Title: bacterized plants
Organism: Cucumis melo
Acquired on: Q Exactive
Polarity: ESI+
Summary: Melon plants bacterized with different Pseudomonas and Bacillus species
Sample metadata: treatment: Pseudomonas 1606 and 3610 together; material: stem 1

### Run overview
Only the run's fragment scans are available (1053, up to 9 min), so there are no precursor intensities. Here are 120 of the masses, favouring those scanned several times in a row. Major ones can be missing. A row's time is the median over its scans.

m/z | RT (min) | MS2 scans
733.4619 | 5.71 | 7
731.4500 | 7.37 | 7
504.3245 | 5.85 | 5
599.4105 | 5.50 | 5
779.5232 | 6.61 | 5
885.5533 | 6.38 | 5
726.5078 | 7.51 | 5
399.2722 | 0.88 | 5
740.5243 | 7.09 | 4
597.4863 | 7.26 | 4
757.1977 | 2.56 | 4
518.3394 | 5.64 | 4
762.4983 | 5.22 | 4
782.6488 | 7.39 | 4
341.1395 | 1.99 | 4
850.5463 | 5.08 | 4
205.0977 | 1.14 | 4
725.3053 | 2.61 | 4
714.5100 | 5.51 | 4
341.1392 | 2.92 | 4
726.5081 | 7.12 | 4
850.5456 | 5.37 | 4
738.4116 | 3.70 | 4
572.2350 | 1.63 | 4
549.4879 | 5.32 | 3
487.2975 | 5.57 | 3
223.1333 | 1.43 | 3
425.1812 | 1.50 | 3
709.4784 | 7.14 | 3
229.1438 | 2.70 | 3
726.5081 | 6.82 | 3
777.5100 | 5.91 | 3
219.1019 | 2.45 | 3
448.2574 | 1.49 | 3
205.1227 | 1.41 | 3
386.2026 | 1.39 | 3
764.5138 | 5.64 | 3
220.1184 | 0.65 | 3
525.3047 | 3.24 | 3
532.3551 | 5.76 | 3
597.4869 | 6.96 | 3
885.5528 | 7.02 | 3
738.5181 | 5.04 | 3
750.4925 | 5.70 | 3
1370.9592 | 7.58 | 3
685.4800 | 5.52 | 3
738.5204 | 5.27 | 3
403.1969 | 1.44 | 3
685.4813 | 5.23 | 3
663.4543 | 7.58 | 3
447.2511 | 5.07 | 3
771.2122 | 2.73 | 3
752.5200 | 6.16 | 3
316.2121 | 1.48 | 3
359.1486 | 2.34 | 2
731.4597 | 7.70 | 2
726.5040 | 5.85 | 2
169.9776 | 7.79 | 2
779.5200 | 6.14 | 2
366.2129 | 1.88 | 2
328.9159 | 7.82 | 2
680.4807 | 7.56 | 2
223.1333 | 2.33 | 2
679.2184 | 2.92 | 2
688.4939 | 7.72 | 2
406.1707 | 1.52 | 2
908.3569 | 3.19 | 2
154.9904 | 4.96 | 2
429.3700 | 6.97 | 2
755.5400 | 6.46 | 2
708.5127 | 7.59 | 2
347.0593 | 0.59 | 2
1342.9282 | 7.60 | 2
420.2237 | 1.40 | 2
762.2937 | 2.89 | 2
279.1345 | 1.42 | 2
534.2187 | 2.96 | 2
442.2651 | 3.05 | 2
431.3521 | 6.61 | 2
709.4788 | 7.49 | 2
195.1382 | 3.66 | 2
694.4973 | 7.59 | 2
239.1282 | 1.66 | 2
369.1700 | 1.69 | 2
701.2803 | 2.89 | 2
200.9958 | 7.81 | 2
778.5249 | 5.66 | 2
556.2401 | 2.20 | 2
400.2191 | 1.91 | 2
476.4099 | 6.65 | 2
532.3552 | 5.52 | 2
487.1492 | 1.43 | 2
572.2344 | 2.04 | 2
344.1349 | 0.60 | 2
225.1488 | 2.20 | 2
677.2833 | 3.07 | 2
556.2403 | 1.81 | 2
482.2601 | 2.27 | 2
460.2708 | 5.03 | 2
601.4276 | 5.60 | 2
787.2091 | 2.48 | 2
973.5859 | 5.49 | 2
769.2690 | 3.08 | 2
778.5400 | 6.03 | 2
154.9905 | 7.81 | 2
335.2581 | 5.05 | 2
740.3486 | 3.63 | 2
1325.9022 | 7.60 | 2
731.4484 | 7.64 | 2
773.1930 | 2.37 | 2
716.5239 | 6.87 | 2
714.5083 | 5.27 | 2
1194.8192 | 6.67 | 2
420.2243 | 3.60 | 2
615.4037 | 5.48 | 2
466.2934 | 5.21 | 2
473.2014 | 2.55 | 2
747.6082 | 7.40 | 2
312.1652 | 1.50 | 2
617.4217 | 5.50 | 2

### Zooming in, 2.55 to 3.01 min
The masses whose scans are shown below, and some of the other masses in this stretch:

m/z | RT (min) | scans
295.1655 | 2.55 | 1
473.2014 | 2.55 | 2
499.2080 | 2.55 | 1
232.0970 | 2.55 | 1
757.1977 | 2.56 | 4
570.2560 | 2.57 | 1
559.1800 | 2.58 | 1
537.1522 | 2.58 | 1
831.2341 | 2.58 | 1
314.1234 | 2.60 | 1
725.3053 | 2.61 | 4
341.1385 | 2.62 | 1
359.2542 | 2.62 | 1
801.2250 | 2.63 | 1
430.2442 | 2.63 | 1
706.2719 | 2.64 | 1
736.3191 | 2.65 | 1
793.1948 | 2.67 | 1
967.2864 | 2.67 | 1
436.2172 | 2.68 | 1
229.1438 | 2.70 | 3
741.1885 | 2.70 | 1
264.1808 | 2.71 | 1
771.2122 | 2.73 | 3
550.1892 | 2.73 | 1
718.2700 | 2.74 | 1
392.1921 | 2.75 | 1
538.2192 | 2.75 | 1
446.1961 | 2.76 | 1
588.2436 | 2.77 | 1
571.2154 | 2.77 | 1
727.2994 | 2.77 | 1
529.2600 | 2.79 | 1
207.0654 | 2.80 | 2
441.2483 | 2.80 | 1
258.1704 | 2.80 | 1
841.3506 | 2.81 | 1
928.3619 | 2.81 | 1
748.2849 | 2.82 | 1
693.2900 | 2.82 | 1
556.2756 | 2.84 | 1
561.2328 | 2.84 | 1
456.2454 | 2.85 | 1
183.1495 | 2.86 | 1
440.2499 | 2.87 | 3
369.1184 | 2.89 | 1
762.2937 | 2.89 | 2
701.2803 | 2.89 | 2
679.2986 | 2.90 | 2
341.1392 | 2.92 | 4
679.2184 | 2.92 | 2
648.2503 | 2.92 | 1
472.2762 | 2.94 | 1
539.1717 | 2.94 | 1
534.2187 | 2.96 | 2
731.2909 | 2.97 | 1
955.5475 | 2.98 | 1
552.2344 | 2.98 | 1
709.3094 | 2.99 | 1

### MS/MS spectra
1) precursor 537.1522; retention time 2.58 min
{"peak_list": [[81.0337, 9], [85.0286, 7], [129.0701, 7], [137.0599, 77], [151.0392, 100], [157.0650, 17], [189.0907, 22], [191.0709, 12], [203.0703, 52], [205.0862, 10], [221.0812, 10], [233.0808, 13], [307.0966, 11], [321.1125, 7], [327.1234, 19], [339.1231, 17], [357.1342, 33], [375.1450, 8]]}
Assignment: By mass alone: 129.0701 C10H9+, 85.0286 C4H5O2+, 81.0337 C5H5O+. Tentative formulas, best first: C25H30O11P+, score 0.17.

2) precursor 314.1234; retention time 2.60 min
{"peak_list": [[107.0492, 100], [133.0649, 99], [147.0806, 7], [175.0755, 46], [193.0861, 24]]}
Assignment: Likely formula C14H16O7 ([M+NH4]+, ion C14H20NO7+). Estimated probability 0.94.
Peak assignments: 107.0492 C7H7O+; 133.0649 C9H9O+; 147.0806 C10H11O+; 175.0755 C11H11O2+; 193.0861 C11H13O3+
Candidates for C14H16O7 [M+NH4]+, with the chance of each: O=C(O)CC(=O)OC(CCc1ccc(O)cc1)CC(=O)O (in silico), p=0.21; other, p=0.79

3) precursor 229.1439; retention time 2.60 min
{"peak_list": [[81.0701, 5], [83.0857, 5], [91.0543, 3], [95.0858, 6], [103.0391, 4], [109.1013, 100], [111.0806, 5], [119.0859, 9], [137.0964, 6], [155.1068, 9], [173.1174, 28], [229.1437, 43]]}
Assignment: Likely formula C12H20O4 ([M+H]+, ion C12H21O4+). Estimated probability 0.92.
Peak assignments: 81.0701 C6H9+; 83.0857 C6H11+; 95.0858 C7H11+; 109.1013 C8H13+; 111.0806 C7H11O+; 119.0859 C9H11+; 137.0964 C9H13O+; 155.1068 C9H15O2+; 173.1174 C9H17O3+; 229.1437 C12H21O4+ precursor

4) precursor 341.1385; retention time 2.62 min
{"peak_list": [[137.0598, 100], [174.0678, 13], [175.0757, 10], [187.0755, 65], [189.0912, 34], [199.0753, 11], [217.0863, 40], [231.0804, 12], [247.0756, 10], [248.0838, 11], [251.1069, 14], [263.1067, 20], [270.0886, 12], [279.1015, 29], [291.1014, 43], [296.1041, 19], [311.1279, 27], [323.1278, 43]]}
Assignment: The ion is C20H21O5+. Estimated probability 1.00.
Peak assignments: 137.0598 C8H9O2+; 174.0678 C11H10O2+•; 175.0757 C11H11O2+; 187.0755 C12H11O2+; 189.0912 C12H13O2+; 199.0753 C13H11O2+; 217.0863 C13H13O3+; 231.0804 C17H11O+; 247.0756 C17H11O2+; 248.0838 C17H12O2+•; 251.1069 C17H15O2+; 263.1067 C18H15O2+; 270.0886 C16H14O4+•; 279.1015 C18H15O3+; 291.1014 C19H15O3+; 296.1041 C18H16O4+•; 311.1279 C19H19O4+; 323.1278 C20H19O4+

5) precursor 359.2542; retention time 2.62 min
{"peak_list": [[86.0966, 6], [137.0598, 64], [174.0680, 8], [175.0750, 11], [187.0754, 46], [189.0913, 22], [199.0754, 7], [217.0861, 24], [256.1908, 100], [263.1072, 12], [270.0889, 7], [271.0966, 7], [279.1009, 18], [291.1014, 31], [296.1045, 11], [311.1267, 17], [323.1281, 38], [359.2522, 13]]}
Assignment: By mass alone: 86.0966 C5H12N+. Tentative formulas, best first: C18H35N2O5+, score 0.16.

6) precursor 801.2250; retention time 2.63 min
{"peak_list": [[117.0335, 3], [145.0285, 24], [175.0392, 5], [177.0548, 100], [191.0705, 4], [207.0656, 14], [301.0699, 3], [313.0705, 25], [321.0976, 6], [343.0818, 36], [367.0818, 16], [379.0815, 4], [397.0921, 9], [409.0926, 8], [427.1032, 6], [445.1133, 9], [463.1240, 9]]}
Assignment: [M+H]+ of C38H40O19; a weak lead is 6'''-O-Sinapoylsaponarin, COc1cc(C=CC(=O)OCC2OC(Oc3cc4oc(-c5ccc(O)cc5)cc(=O)c4c(O)c3C3OC(CO)C(O)C(O)C3O)C(O)C(O)C2O)cc(OC)c1O or something close to it. Estimated probability 0.52. Likely class: Flavonoids.
Peak assignments: 145.0285 C9H5O2+; 175.0392 C10H7O3+; 177.0548 C10H9O3+; 191.0705 C11H11O3+; 207.0656 C11H11O4+; 313.0705 C17H13O6+; 321.0976 C16H17O7+; 343.0818 C18H15O7+; 367.0818 C20H15O7+; 397.0921 C21H17O8+; 409.0926 C22H17O8+; 427.1032 C22H19O9+; 445.1133 C22H21O10+; 463.1240 C22H23O11+
Candidates for C38H40O19 [M+H]+, with the chance of each: 6'''-O-Sinapoylsaponarin, COc1cc(C=CC(=O)OCC2OC(Oc3cc4oc(-c5ccc(O)cc5)cc(=O)c4c(O)c3C3OC(CO)C(O)C(O)C3O)C(O)C(O)C2O)cc(OC)c1O, p=0.14; 2''-O-(6-sinapoylglucosyl)isovitexin, COc1cc(C=CC(=O)OCC2OC(OC3C(c4c(O)cc5oc(-c6ccc(O)cc6)cc(=O)c5c4O)OC(CO)C(O)C3O)C(O)C(O)C2O)cc(OC)c1O, p=0.09; other, p=0.77

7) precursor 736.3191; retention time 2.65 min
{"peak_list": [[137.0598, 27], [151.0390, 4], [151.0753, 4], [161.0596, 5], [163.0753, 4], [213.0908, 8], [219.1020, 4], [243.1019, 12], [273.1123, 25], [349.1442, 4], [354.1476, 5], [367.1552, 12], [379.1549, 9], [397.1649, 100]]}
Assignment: Tentative formulas, best first: C36H50NO15+, score 0.55. The first would be C36H46O15 as [M+NH4]+. Under C36H50NO15+: assigned ions: 397.1649 C23H25O6+, 379.1549 C23H23O5+, 367.1552 C22H23O5+, 349.1442 C22H21O4+, 273.1123 C16H17O4+, 243.1019 C15H15O3+, 213.0908 C14H13O2+, 161.0596 C10H9O2+, 151.0753 C9H11O2+, 151.0390 C8H7O3+, 137.0598 C8H9O2+.

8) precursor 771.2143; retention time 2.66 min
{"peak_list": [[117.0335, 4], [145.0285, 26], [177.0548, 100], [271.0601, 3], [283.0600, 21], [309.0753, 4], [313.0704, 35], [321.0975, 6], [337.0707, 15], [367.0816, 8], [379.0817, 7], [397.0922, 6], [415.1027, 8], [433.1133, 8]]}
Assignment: The ion is C37H39O18+. Estimated probability 1.00. Likely class: Flavonoids.
Peak assignments: 145.0285 C9H5O2+; 177.0548 C10H9O3+; 283.0600 C16H11O5+; 313.0704 C17H13O6+; 321.0975 C16H17O7+; 337.0707 C19H13O6+; 367.0816 C20H15O7+; 379.0817 C21H15O7+; 397.0922 C21H17O8+; 415.1027 C21H19O9+; 433.1133 C21H21O10+

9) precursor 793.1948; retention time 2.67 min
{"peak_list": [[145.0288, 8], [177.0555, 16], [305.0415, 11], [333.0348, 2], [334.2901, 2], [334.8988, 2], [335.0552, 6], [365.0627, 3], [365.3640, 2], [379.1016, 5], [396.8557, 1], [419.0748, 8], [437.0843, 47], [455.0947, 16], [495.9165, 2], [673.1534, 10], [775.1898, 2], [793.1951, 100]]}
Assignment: Likely formula C37H38O18 ([M+Na]+, ion C37H38NaO18+). Estimated probability 0.99. Likely class: Flavonoids.
Peak assignments: 145.0288 C9H5O2+; 177.0555 C10H9O3+; 305.0415 C16H10NaO5+; 335.0552 C19H11O6+; 365.0627 C18H14NaO7+; 437.0843 C21H18NaO9+; 455.0947 C21H20NaO10+; 793.1951 C37H38NaO18+ precursor
Candidates for C37H38O18 [M+Na]+, with the chance of each: 2''-O-(6-feruloylglucosyl)isovitexin, COc1cc(C=CC(=O)OCC2OC(OC3C(c4c(O)cc5oc(-c6ccc(O)cc6)cc(=O)c5c4O)OC(CO)C(O)C3O)C(O)C(O)C2O)ccc1O, p=0.27; 6'''-Feruloylsaponarin, COc1cc(C=CC(=O)OCC2OC(Oc3cc4oc(-c5ccc(O)cc5)cc(=O)c4c(O)c3C3OC(CO)C(O)C(O)C3O)C(O)C(O)C2O)ccc1O, p=0.12; other, p=0.61

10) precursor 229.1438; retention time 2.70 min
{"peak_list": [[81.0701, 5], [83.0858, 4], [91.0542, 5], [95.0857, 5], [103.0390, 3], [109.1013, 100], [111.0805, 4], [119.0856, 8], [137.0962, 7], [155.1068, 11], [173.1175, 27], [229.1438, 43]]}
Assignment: The ion is C12H21O4+. Estimated probability 1.00.
Peak assignments: 81.0701 C6H9+; 83.0858 C6H11+; 91.0542 C7H7+; 95.0857 C7H11+; 109.1013 C8H13+; 119.0856 C9H11+; 137.0962 C9H13O+; 155.1068 C9H15O2+; 173.1175 C9H17O3+; 229.1438 C12H21O4+ precursor

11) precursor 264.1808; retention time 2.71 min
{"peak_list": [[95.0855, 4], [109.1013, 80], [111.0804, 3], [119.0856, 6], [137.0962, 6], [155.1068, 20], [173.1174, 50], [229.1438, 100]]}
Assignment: Tentatively the lipid MG 9:1;O (C12H22O5, [M+NH4]+). Estimated probability 0.57.
Peak assignments: 95.0855 C7H11+; 109.1013 C8H13+; 119.0856 C9H11+; 137.0962 C9H13O+; 155.1068 C9H15O2+; 173.1174 C9H17O3+; 229.1438 C12H21O4+

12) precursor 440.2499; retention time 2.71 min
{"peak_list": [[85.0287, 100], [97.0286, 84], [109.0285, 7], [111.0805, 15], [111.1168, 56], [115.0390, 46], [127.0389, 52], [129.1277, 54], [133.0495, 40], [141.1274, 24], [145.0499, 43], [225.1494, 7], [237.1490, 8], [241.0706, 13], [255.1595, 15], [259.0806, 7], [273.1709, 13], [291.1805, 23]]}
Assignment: Likely formula C19H34O10 ([M+NH4]+, ion C19H38NO10+). Estimated probability 0.98. Likely class: Fatty Acyls.
Peak assignments: 85.0287 C4H5O2+; 97.0286 C5H5O2+; 109.0285 C6H5O2+; 111.0805 C7H11O+; 111.1168 C8H15+; 115.0390 C5H7O3+; 127.0389 C6H7O3+; 129.1277 C8H17O+; 133.0495 C5H9O4+; 141.1274 C9H17O+; 145.0499 C6H9O4+; 225.1494 C13H21O3+; 237.1490 C14H21O3+; 241.0706 C11H13O6+; 273.1709 C14H25O5+; 291.1805 C14H27O6+

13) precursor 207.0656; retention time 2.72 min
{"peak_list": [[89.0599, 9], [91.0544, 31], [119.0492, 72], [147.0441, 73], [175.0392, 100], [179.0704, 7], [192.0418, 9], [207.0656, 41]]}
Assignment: The ion is C11H11O4+. Estimated probability 1.00. Likely class: Cinnamic acids and derivatives.
Peak assignments: 91.0544 C7H7+; 119.0492 C8H7O+; 147.0441 C9H7O2+; 175.0392 C10H7O3+; 179.0704 C10H11O3+; 207.0656 C11H11O4+ precursor

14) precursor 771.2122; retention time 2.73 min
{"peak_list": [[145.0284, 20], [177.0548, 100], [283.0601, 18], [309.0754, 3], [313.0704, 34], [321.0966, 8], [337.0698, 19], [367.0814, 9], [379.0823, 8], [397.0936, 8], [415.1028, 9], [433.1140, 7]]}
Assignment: Appears at about the same time as scan 9, and together they fit one molecule, C37H38O18, as [M+Na]+ there and [M+H]+ here. The ion is then C37H39O18+.
Peak assignments: 145.0284 C9H5O2+; 177.0548 C10H9O3+; 283.0601 C16H11O5+; 313.0704 C17H13O6+; 321.0966 C16H17O7+; 337.0698 C19H13O6+; 367.0814 C20H15O7+; 379.0823 C21H15O7+; 397.0936 C21H17O8+; 415.1028 C21H19O9+; 433.1140 C21H21O10+

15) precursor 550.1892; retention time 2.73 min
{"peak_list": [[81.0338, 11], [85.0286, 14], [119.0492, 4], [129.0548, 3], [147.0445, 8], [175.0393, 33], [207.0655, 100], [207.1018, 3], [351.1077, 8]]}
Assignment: By mass alone: 85.0286 C4H5O2+, 81.0338 C5H5O+.

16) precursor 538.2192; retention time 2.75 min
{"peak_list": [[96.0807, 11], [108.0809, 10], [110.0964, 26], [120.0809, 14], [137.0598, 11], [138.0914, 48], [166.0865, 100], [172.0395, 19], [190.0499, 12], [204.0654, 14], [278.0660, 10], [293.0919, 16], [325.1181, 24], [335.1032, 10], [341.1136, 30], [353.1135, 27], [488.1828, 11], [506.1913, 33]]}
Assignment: Likely formula C28H31N3O8 ([M+H]+, ion C28H32N3O8+). Estimated probability 0.82.
Peak assignments: 96.0807 C6H10N+; 108.0809 C7H10N+; 110.0964 C7H12N+; 120.0809 C8H10N+; 137.0598 C8H9O2+; 138.0914 C8H12NO+; 166.0865 C9H12NO2+; 172.0395 C10H6NO2+; 190.0499 C10H8NO3+; 204.0654 C11H10NO3+; 278.0660 C13H12NO6+; 293.0919 C17H13N2O3+; 325.1181 C18H17N2O4+; 335.1032 C19H15N2O4+; 341.1136 C18H17N2O5+; 353.1135 C19H17N2O5+; 488.1828 C27H26N3O6+; 506.1913 C27H28N3O7+

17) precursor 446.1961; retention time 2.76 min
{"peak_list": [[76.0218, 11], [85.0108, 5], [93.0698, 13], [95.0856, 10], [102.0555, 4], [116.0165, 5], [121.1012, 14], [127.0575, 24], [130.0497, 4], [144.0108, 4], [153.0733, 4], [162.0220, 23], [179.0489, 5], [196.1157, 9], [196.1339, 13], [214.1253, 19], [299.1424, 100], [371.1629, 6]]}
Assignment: Best ion formula, uncertain: C19H32N3O7S+. Estimated probability 0.59.
Peak assignments: 76.0218 C2H6NS+; 85.0108 C4H5S+; 93.0698 C7H9+; 95.0856 C7H11+; 102.0555 C4H8NO2+; 116.0165 C4H6NOS+; 121.1012 C9H13+; 127.0575 C7H11S+; 130.0497 C5H8NO3+; 144.0108 C5H6NO2S+; 153.0733 C9H13S+; 162.0220 C5H8NO3S+; 196.1157 C11H18NS+; 196.1339 C11H18NO2+; 214.1253 C11H20NOS+; 299.1424 C14H23N2O3S+; 371.1629 C17H27N2O5S+

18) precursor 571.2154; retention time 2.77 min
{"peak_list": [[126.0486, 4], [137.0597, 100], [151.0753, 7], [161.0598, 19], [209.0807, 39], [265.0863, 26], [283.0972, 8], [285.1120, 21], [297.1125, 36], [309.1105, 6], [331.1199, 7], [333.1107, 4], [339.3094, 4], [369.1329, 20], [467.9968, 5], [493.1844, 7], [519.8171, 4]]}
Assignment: Best ion formula, uncertain: C30H35O11+. This ion alone may not settle the call. Estimated probability 0.62.
Peak assignments: 137.0597 C8H9O2+; 151.0753 C9H11O2+; 161.0598 C10H9O2+; 209.0807 C11H13O4+; 265.0863 C17H13O3+; 283.0972 C17H15O4+; 285.1120 C17H17O4+; 297.1125 C18H17O4+; 369.1329 C21H21O6+; 493.1844 C28H29O8+

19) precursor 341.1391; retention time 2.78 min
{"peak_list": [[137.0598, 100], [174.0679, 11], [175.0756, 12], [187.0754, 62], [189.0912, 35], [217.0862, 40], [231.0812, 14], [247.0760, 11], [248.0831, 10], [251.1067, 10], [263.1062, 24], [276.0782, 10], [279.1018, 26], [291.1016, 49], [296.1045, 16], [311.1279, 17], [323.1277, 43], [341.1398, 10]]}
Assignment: The ion is C20H21O5+. Estimated probability 1.00.
Peak assignments: 137.0598 C8H9O2+; 174.0679 C11H10O2+•; 175.0756 C11H11O2+; 187.0754 C12H11O2+; 189.0912 C12H13O2+; 217.0862 C13H13O3+; 231.0812 C17H11O+; 247.0760 C17H11O2+; 248.0831 C17H12O2+•; 251.1067 C17H15O2+; 263.1062 C18H15O2+; 279.1018 C18H15O3+; 291.1016 C19H15O3+; 296.1045 C18H16O4+•; 311.1279 C19H19O4+; 323.1277 C20H19O4+; 341.1398 C20H21O5+ precursor

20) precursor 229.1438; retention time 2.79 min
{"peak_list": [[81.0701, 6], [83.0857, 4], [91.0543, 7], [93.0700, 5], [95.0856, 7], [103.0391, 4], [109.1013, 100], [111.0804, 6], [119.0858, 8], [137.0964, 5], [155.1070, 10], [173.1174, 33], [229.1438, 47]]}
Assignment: Appears at about the same time as scan 11, and the two masses fit one molecule, C12H22O5, as [M+NH4]+ there and [M+H-H2O]+ here. That would make the ion C12H21O4+.
Peak assignments: 81.0701 C6H9+; 91.0543 C7H7+; 93.0700 C7H9+; 95.0856 C7H11+; 103.0391 C4H7O3+; 109.1013 C8H13+; 111.0804 C7H11O+; 119.0858 C9H11+; 137.0964 C9H13O+; 155.1070 C9H15O2+; 173.1174 C9H17O3+; 229.1438 C12H21O4+ precursor

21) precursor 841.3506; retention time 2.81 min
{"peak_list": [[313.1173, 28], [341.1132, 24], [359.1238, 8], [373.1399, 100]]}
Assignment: Best ion formula, uncertain: C41H53N4O15+. A better scan would help confirm this. Estimated probability 0.75.
Peak assignments: 313.1173 C17H17N2O4+; 341.1132 C18H17N2O5+; 359.1238 C18H19N2O6+; 373.1399 C19H21N2O6+

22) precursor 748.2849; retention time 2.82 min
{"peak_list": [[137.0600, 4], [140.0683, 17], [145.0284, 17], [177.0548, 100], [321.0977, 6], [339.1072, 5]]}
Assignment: Tentative formulas, best first: C27H51NNaO21+, score 0.18.

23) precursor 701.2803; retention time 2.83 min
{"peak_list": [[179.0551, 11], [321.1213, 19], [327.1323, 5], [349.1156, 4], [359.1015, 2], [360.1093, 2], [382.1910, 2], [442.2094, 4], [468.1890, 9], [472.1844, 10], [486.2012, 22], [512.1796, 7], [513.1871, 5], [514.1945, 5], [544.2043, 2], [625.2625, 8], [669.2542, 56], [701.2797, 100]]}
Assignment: Likely formula C35H42N4O10 ([M+Na]+, ion C35H42N4NaO10+). Estimated probability 0.95. Likely class: Tetrapyrroles and derivatives.
Peak assignments: 321.1213 C17H18N2NaO3+; 327.1323 C16H20N2NaO4+; 360.1093 C18H18NO7+; 472.1844 C25H27N3NaO5+; 512.1796 C27H27N3NaO6+; 514.1945 C27H29N3NaO6+; 625.2625 C33H38N4NaO7+; 669.2542 C34H38N4NaO9+; 701.2797 C35H42N4NaO10+ precursor
Candidates for C35H42N4O10 [M+Na]+, with the chance of each: Hv-NCC-1, COC(=O)C1C(=O)c2c([nH]c(Cc3[nH]c(C=O)c(C)c3CCO)c2C)C1c1[nH]c(CC2NC(=O)C(C(O)CO)=C2C)c(C)c1CCC(=O)O, p=0.40; other, p=0.60

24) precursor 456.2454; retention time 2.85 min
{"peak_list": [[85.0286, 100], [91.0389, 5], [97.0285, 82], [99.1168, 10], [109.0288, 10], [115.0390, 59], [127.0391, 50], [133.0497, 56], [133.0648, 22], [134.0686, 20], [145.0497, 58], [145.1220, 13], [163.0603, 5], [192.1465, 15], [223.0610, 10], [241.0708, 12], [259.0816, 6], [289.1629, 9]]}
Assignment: Likely formula C19H34O11 ([M+NH4]+, ion C19H38NO11+). Estimated probability 0.98.
Peak assignments: 85.0286 C4H5O2+; 91.0389 C3H7O3+; 97.0285 C5H5O2+; 99.1168 C7H15+; 109.0288 C6H5O2+; 115.0390 C5H7O3+; 127.0391 C6H7O3+; 133.0497 C5H9O4+; 133.0648 C9H9O+; 145.0497 C6H9O4+; 145.1220 C8H17O2+; 163.0603 C6H11O5+; 223.0610 C11H11O5+; 241.0708 C11H13O6+

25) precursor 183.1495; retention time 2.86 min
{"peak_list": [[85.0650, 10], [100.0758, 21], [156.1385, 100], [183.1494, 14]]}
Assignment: Likely formula C10H18N2O ([M+H]+, ion C10H19N2O+). Estimated probability 0.99.
Peak assignments: 85.0650 C5H9O+; 100.0758 C5H10NO+; 156.1385 C9H18NO+; 183.1494 C10H19N2O+ precursor

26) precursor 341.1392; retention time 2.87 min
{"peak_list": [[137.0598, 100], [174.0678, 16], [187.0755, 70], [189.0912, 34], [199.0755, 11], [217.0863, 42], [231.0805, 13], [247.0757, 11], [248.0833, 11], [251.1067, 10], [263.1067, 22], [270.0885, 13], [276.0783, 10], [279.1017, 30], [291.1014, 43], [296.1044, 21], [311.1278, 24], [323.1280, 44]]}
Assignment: The ion is C20H21O5+. Estimated probability 1.00.
Peak assignments: 137.0598 C8H9O2+; 174.0678 C11H10O2+•; 187.0755 C12H11O2+; 189.0912 C12H13O2+; 199.0755 C13H11O2+; 217.0863 C13H13O3+; 231.0805 C17H11O+; 247.0757 C17H11O2+; 248.0833 C17H12O2+•; 251.1067 C17H15O2+; 263.1067 C18H15O2+; 270.0885 C16H14O4+•; 276.0783 C18H12O3+•; 279.1017 C18H15O3+; 291.1014 C19H15O3+; 296.1044 C18H16O4+•; 311.1278 C19H19O4+; 323.1280 C20H19O4+

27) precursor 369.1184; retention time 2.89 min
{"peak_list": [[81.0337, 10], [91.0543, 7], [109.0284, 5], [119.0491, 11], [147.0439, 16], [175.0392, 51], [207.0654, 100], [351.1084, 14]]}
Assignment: The ion is C17H21O9+. Estimated probability 1.00. Likely class: Cinnamic acids and derivatives.
Peak assignments: 81.0337 C5H5O+; 91.0543 C7H7+; 109.0284 C6H5O2+; 119.0491 C8H7O+; 147.0439 C9H7O2+; 175.0392 C10H7O3+; 207.0654 C11H11O4+; 351.1084 C17H19O8+

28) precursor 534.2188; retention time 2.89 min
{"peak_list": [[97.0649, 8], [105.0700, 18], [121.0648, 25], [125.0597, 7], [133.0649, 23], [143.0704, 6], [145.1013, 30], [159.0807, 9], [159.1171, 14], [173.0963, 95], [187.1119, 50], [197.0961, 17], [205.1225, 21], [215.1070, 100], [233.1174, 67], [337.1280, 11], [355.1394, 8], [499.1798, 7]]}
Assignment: Likely formula C23H32O13 ([M+NH4]+, ion C23H36NO13+). Estimated probability 1.00.
Peak assignments: 97.0649 C6H9O+; 105.0700 C8H9+; 121.0648 C8H9O+; 125.0597 C7H9O2+; 133.0649 C9H9O+; 143.0704 C7H11O3+; 145.1013 C11H13+; 159.0807 C11H11O+; 159.1171 C12H15+; 173.0963 C12H13O+; 187.1119 C13H15O+; 197.0961 C14H13O+; 205.1225 C13H17O2+; 215.1070 C14H15O2+; 233.1174 C14H17O3+; 337.1280 C17H21O7+; 355.1394 C17H23O8+; 499.1798 C23H31O12+

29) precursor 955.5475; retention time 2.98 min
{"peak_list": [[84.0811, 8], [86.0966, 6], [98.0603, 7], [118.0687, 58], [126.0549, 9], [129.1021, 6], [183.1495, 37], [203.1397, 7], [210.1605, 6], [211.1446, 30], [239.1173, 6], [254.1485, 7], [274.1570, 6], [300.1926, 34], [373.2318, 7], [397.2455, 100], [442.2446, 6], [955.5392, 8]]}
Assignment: By mass alone: 126.0549 C6H8NO2+, 98.0603 C5H8NO+, 86.0966 C5H12N+, 84.0811 C5H10N+.

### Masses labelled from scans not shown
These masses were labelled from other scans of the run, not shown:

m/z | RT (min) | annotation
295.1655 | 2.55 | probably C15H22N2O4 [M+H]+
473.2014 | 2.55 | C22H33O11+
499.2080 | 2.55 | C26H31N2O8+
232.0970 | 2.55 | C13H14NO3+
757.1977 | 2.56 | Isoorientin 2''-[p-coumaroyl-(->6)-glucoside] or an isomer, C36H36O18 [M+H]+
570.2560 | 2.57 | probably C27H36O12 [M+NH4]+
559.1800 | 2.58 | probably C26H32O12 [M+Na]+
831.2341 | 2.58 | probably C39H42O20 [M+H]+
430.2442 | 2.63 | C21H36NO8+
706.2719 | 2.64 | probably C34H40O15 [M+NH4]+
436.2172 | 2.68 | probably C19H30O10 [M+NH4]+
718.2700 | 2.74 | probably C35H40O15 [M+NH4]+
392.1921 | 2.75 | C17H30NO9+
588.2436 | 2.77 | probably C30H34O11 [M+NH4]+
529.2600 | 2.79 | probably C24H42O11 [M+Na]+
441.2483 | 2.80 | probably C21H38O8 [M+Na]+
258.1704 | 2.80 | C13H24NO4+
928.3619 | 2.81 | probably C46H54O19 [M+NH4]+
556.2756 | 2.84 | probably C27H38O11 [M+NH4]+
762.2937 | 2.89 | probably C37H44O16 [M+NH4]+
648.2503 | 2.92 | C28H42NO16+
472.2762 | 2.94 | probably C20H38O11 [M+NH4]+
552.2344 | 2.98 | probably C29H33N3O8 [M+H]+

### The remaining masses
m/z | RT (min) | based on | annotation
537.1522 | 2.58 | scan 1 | unknown
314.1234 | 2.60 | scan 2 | probably C14H16O7 [M+NH4]+
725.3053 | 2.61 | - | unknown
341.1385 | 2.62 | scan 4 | C20H21O5+
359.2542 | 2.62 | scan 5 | unknown
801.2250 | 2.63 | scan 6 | tentatively 6'''-O-Sinapoylsaponarin or an isomer, C38H40O19 [M+H]+
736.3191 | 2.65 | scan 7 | unknown
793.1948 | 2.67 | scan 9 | probably C37H38O18 [M+Na]+
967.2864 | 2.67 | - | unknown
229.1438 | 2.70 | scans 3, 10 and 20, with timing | probably [M+H-H2O]+ of the molecule that gives 264.1808 (tentatively MG 9:1;O)
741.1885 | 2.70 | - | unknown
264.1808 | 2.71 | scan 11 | tentatively MG 9:1;O, C12H22O5 [M+NH4]+
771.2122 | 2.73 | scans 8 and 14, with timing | probably [M+H]+ of the molecule that gives 793.1948 (C37H38O18)
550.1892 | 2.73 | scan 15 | unknown
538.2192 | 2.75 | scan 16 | probably C28H31N3O8 [M+H]+
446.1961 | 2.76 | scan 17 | tentatively C19H32N3O7S+
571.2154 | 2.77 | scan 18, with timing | probably [M+H]+ of the molecule that gives 588.2436 (C30H34O11)
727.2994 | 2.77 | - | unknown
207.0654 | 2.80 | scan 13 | C11H11O4+
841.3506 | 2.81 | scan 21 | tentatively C41H53N4O15+
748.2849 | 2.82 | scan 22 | unknown
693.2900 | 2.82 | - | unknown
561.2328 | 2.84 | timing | probably [M+Na]+ of the molecule that gives 556.2756 (C27H38O11)
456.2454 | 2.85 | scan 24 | probably C19H34O11 [M+NH4]+
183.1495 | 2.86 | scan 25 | probably C10H18N2O [M+H]+
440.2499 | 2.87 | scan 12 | probably C19H34O10 [M+NH4]+
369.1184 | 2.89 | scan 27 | C17H21O9+
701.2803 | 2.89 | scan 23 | probably C35H42N4O10 [M+Na]+
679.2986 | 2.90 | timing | probably [M+H]+ of the molecule that gives 701.2803 (C35H42N4O10)
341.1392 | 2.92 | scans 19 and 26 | C20H21O5+
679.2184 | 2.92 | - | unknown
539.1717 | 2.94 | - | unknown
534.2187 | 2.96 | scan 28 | probably C23H32O13 [M+NH4]+
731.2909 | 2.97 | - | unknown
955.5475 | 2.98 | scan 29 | unknown
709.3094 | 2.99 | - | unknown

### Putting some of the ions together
- At 2.67 min, 2 masses probably come from one molecule, C37H38O18: 793.1948 [M+Na]+ and 771.2122 [M+H]+.
- At 2.71 min, 2 masses probably come from one molecule, tentatively MG 9:1;O (C12H22O5): 264.1808 [M+NH4]+ and 229.1438 [M+H-H2O]+.
- At 2.77 min, 2 masses probably come from one molecule, C30H34O11: 588.2436 [M+NH4]+ and 571.2154 [M+H]+.
- At 2.84 min, 2 masses probably come from one molecule, C27H38O11: 556.2756 [M+NH4]+ and 561.2328 [M+Na]+.
- At 2.89 min, 2 masses probably come from one molecule, C35H42N4O10: 701.2803 [M+Na]+ and 679.2986 [M+H]+.